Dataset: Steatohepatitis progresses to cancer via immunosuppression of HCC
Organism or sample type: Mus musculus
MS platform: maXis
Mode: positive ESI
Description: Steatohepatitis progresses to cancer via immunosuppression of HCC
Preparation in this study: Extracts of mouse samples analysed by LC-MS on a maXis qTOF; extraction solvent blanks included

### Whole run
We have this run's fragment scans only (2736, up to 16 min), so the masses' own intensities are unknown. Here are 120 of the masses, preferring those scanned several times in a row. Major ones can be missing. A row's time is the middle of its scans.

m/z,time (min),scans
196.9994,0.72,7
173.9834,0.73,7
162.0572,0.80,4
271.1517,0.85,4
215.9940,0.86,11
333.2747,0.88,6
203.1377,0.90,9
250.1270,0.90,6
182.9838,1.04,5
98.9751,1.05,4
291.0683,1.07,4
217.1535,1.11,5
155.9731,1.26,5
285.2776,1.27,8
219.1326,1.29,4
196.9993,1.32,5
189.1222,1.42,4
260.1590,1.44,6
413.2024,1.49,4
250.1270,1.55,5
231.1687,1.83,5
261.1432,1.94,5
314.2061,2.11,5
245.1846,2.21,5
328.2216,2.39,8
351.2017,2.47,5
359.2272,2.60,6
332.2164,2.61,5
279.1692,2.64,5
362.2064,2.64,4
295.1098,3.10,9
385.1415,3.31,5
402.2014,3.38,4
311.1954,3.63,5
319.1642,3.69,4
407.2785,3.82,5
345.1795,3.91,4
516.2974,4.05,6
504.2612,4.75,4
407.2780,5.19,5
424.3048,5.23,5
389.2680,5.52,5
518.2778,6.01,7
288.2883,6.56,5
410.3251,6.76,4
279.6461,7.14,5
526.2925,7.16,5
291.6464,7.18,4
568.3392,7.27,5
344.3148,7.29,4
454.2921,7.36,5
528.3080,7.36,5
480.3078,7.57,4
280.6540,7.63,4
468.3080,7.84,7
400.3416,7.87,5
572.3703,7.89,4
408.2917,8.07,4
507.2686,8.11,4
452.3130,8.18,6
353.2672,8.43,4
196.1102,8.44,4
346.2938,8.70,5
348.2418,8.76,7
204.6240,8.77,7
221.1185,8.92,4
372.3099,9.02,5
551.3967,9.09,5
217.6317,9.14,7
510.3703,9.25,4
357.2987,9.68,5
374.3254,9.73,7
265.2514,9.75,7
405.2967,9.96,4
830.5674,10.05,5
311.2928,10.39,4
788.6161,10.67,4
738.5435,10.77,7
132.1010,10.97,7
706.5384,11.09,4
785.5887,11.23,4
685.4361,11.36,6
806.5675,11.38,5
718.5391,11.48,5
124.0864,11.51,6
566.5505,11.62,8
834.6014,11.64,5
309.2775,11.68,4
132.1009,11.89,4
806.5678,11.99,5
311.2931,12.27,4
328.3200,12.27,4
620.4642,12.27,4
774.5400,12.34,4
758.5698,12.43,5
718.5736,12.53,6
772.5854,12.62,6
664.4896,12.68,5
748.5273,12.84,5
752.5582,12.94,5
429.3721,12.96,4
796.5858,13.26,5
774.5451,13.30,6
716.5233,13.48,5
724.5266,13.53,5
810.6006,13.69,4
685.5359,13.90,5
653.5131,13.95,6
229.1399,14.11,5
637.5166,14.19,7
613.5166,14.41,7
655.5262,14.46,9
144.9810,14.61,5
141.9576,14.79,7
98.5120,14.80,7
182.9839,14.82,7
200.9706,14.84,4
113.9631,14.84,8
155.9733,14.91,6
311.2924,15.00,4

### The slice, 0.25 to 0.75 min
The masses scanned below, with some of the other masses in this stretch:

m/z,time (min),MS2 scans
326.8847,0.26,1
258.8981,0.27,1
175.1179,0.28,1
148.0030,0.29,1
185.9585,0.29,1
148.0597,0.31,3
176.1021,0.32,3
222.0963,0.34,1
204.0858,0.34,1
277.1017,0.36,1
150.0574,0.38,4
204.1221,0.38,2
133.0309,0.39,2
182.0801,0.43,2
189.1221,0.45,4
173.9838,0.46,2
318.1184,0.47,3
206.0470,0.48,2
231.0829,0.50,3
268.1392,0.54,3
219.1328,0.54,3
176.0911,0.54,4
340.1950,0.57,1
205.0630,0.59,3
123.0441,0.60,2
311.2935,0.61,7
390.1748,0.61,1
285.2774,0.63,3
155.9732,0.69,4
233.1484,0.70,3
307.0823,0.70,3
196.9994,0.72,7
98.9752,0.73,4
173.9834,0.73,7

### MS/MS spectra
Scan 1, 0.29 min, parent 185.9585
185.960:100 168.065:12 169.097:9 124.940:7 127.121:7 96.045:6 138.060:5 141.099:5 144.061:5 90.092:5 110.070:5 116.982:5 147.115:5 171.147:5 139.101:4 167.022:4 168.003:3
Formula: undetermined. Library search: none.

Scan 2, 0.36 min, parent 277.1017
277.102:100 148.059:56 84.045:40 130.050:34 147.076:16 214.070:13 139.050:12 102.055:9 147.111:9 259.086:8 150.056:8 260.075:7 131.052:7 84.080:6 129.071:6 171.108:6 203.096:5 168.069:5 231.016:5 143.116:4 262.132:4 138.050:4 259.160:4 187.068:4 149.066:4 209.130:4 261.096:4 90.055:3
Likely .gamma.-Glutamyl-L-glutamic Acid, NC(CCC(=O)NC(CCC(=O)O)C(=O)O)C(=O)O (C10H16N2O7, [M+H]+).
Possible structures for C10H16N2O7 [M+H]+ (probability):
  .gamma.-Glutamyl-L-glutamic Acid, NC(CCC(=O)NC(CCC(=O)O)C(=O)O)C(=O)O, p=0.80
  other, p=0.20
Peak assignments:
  m/z 277.102 precursor
  m/z 260.075 C10H14NO7+
  m/z 214.070 C9H12NO5+
  m/z 148.059 C5H10NO4+
  m/z 147.076 C5H11N2O3+
  m/z 139.050 C6H7N2O2+
  m/z 130.050 C5H8NO3+
  m/z 102.055 C4H8NO2+
  m/z 90.055 C3H8NO2+
  m/z 84.080 C5H10N+
  m/z 84.045 C4H6NO+

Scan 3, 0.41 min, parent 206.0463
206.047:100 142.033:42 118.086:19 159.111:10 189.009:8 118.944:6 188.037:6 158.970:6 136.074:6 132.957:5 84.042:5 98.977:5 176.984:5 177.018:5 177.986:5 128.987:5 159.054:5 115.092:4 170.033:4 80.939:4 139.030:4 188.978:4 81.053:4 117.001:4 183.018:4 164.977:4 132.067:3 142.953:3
Precursor loses H2O to 188.037. By mass alone: 118.086 C5H12NO2+. Formula: undetermined. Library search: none.

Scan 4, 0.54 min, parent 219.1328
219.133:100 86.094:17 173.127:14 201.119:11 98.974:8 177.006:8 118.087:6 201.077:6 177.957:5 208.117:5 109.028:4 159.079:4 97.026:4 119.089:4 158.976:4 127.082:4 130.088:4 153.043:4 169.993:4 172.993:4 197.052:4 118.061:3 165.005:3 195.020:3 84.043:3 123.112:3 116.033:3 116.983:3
Ion formula probably C9H19N2O4+.

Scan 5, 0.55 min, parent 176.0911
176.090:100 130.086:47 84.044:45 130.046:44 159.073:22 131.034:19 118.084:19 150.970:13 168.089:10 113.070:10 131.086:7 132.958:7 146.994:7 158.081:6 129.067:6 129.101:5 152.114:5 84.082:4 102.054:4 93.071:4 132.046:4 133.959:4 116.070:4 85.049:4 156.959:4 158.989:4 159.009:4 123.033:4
Composition C7H14NO4+; not identified further. A better scan would help confirm this.

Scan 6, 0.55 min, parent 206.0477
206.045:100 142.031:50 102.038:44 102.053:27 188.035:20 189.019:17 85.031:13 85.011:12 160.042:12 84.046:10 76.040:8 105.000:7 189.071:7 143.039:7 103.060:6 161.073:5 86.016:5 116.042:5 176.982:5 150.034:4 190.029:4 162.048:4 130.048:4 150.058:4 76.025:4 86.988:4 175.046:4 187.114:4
Precursor loses CH2O2 to 160.042, CH2O2 + H2O to 142.031. By mass alone: 76.040 C2H6NO2+. Formula: undetermined. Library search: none.

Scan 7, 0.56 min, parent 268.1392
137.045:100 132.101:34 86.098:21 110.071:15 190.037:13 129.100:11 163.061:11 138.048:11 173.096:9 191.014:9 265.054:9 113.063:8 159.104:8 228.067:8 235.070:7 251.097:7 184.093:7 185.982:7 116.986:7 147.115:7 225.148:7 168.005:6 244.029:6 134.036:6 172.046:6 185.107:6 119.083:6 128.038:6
Ion C11H18N5O3+, likely [M+H]+ of C11H17N5O3; structure open. A better scan would help confirm this.
Peak assignments:
  m/z 163.061 C7H7N4O+
  m/z 137.045 C5H5N4O+
  m/z 132.101 C6H14NO2+
  m/z 110.071 C5H8N3+

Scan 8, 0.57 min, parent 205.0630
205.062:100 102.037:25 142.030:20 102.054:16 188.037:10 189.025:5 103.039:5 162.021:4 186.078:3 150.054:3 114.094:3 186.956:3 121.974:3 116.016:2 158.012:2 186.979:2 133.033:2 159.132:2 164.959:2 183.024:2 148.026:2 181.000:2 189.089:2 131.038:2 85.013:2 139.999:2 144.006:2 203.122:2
Ion C7H13N2O3S+, likely [M+H]+ of C7H12N2O3S; structure open. Class: Carboxylic acids and derivatives.
Peak assignments:
  m/z 205.062 precursor
  m/z 188.037 C7H10NO3S+
  m/z 162.021 C5H8NO3S+
  m/z 116.016 C4H6NOS+
  m/z 102.054 C4H8NO2+
  m/z 102.037 C4H8NS+

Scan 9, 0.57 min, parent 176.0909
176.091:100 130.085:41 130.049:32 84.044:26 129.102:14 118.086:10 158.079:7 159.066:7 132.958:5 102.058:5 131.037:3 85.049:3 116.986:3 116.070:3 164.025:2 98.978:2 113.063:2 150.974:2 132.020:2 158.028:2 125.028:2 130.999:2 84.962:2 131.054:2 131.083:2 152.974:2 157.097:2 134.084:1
Tentatively Poly(gamma-ethyl L-glutamate), CCOC(=O)CCC(N)C(=O)O (C7H13NO4, [M+H]+). Class: Carboxylic acids and derivatives. A better scan would help confirm this.
Possible structures for C7H13NO4 [M+H]+ (probability):
  Poly(gamma-ethyl L-glutamate), CCOC(=O)CCC(N)C(=O)O, p=0.54
  2-(ethylamino)pentanedioic acid, CCNC(CCC(=O)O)C(=O)O, p=0.04
  4-amino-5-ethoxy-5-oxopentanoic acid, CCOC(=O)C(N)CCC(=O)O, p=0.03
  other, p=0.39
Peak assignments:
  m/z 176.091 precursor
  m/z 130.085 C6H12NO2+
  m/z 130.049 C5H8NO3+
  m/z 118.086 C5H12NO2+
  m/z 116.070 C5H10NO2+
  m/z 84.044 C4H6NO+

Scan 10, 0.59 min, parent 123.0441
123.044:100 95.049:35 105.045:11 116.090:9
Ion C7H7O2+, likely [M+H]+ of C7H6O2; structure open.
Possible structures for C7H6O2 [M+H]+ (probability):
  4-hydroxybenzaldehyde, O=Cc1ccc(O)cc1, p=0.29
  other, p=0.71
Peak assignments:
  m/z 123.044 precursor
  m/z 95.049 C6H7O+

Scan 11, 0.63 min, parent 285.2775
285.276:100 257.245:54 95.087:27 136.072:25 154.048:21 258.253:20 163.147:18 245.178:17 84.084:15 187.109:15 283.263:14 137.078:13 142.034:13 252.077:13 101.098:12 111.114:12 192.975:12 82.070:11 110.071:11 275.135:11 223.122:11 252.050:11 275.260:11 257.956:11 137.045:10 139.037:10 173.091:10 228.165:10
Ion formula probably C18H37O2+. Some main peaks are unassigned, so the spectrum may be mixed.

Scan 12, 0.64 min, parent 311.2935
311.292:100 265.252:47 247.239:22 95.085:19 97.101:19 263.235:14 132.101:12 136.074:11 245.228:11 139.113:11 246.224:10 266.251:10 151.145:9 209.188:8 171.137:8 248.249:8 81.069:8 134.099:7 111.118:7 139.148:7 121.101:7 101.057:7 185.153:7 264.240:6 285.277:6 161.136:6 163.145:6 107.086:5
A weak lead: FA 18:1 ethyl ester, C20H38O2, [M+H]+.
Peak assignments:
  m/z 311.292 precursor
  m/z 285.277 C18H37O2+
  m/z 265.252 C18H33O+
  m/z 263.235 C18H31O+
  m/z 247.239 C18H31+
  m/z 209.188 C14H25O+
  m/z 185.153 C11H21O2+
  m/z 171.137 C10H19O2+
  m/z 139.148 C10H19+
  m/z 121.101 C9H13+
  m/z 97.101 C7H13+
  m/z 95.085 C7H11+
  m/z 81.069 C6H9+

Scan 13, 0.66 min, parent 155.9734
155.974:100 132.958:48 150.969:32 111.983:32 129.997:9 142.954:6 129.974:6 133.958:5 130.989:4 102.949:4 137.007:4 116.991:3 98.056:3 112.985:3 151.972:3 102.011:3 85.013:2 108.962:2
Likely inorganic or metal-containing ion.

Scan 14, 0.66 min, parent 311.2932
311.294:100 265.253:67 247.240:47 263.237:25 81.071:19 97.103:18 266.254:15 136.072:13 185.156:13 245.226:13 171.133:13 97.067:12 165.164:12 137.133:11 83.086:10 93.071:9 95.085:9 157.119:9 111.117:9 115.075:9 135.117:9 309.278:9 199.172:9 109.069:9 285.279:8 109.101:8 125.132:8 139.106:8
Ion C20H39O2+, likely [M+H]+ of C20H38O2; structure open. Class: Fatty Acyls.
Peak assignments:
  m/z 311.294 precursor
  m/z 285.279 C18H37O2+
  m/z 265.253 C18H33O+
  m/z 263.237 C18H31O+
  m/z 247.240 C18H31+
  m/z 245.226 C18H29+
  m/z 165.164 C12H21+
  m/z 137.133 C10H17+
  m/z 135.117 C10H15+
  m/z 125.132 C9H17+
  m/z 115.075 C6H11O2+
  m/z 111.117 C8H15+
  m/z 109.101 C8H13+
  m/z 95.085 C7H11+
  m/z 83.086 C6H11+

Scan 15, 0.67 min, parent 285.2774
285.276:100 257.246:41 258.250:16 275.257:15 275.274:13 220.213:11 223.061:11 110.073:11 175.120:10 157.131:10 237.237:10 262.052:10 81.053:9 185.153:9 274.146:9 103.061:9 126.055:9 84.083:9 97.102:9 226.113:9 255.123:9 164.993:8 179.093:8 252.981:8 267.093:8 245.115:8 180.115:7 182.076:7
Ion formula probably C18H37O2+.

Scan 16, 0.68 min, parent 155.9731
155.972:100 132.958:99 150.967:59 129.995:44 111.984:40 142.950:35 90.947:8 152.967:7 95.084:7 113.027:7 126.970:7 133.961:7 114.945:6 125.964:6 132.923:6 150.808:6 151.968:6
Likely inorganic or metal-containing ion.

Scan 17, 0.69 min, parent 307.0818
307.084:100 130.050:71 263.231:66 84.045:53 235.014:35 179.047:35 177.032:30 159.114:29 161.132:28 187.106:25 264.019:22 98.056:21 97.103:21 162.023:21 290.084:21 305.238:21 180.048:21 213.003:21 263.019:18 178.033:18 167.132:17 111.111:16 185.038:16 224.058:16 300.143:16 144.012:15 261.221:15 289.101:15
By mass alone: 130.050 C5H8NO3+, 84.045 C4H6NO+. Often a marker: 84.045 (glutamate or glutamine fragment); isomers are possible. Formula: undetermined. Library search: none.

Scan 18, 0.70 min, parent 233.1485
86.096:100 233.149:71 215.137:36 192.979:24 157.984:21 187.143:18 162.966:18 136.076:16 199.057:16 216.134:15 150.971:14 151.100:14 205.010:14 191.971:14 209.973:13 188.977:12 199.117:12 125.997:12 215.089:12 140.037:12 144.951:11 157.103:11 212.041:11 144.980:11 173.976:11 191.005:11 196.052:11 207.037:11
Composition C10H21N2O4+; not identified further. Some main peaks are unassigned, so the spectrum may be mixed.

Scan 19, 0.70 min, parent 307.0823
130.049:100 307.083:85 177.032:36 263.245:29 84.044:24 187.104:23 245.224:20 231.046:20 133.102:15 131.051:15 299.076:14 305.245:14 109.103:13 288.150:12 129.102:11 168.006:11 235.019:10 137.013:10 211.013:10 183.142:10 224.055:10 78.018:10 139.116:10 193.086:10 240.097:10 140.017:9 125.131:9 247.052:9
By mass alone: 130.049 C5H8NO3+, 125.131 C9H17+, 84.044 C4H6NO+. Often a marker: 84.044 (glutamate or glutamine fragment); isomers are possible. Formula: undetermined. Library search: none.

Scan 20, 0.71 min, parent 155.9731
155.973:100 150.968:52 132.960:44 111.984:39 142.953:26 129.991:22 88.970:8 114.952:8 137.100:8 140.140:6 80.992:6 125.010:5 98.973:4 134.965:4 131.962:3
Likely inorganic or metal-containing ion.

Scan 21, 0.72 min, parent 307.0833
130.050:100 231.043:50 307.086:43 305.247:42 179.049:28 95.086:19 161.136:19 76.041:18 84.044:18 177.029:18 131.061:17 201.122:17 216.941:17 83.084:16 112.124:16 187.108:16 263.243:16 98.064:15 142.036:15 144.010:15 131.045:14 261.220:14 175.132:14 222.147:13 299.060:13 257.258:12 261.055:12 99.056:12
By mass alone: 95.086 C7H11+, 84.044 C4H6NO+, 83.084 C6H11+. Often a marker: 84.044 (glutamate or glutamine fragment); isomers are possible. Formula: undetermined. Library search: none.

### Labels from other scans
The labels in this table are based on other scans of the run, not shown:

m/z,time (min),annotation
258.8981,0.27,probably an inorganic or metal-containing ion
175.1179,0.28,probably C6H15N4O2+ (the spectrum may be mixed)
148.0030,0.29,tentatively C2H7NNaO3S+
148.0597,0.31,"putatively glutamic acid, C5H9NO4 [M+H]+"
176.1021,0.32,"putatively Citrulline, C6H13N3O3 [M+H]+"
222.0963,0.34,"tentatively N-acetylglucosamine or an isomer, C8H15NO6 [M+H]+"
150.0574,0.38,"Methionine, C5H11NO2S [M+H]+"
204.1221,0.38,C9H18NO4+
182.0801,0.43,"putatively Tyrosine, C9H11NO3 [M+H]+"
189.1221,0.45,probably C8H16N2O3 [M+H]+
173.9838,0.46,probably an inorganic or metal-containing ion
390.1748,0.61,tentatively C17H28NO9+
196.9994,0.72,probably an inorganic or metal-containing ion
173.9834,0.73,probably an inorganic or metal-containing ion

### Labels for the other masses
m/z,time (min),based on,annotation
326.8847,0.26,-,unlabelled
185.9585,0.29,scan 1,unlabelled
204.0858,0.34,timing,probably [M+H-H2O]+ of the molecule that gives 222.0963 (tentatively N-acetylglucosamine or an isomer)
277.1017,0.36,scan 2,"likely .gamma.-Glutamyl-L-glutamic Acid, C10H16N2O7 [M+H]+"
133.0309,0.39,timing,probably [M+H-NH3]+ of the molecule that gives 150.0574 (Methionine)
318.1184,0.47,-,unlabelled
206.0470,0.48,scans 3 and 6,unlabelled
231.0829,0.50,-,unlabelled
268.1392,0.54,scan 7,probably C11H17N5O3 [M+H]+
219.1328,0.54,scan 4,tentatively C9H19N2O4+
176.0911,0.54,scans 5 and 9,"tentatively Poly(gamma-ethyl L-glutamate), C7H13NO4 [M+H]+"
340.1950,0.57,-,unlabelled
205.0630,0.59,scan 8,probably C7H12N2O3S [M+H]+
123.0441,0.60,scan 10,probably C7H6O2 [M+H]+
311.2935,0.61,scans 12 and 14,"tentatively FA 18:1 ethyl ester, C20H38O2 [M+H]+"
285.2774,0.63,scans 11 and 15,tentatively C18H37O2+ (the spectrum may be mixed)
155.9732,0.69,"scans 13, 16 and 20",probably an inorganic or metal-containing ion
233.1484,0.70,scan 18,probably C10H21N2O4+ (the spectrum may be mixed)
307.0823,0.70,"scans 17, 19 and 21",unlabelled
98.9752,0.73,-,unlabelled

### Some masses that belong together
- At 0.34 min, 2 masses probably come from one molecule, tentatively N-acetylglucosamine or an isomer (C8H15NO6): 222.0963 [M+H]+ and 204.0858 [M+H-H2O]+.
- At 0.38 min, 2 masses probably come from one molecule, Methionine (C5H11NO2S): 150.0574 [M+H]+ and 133.0309 [M+H-NH3]+.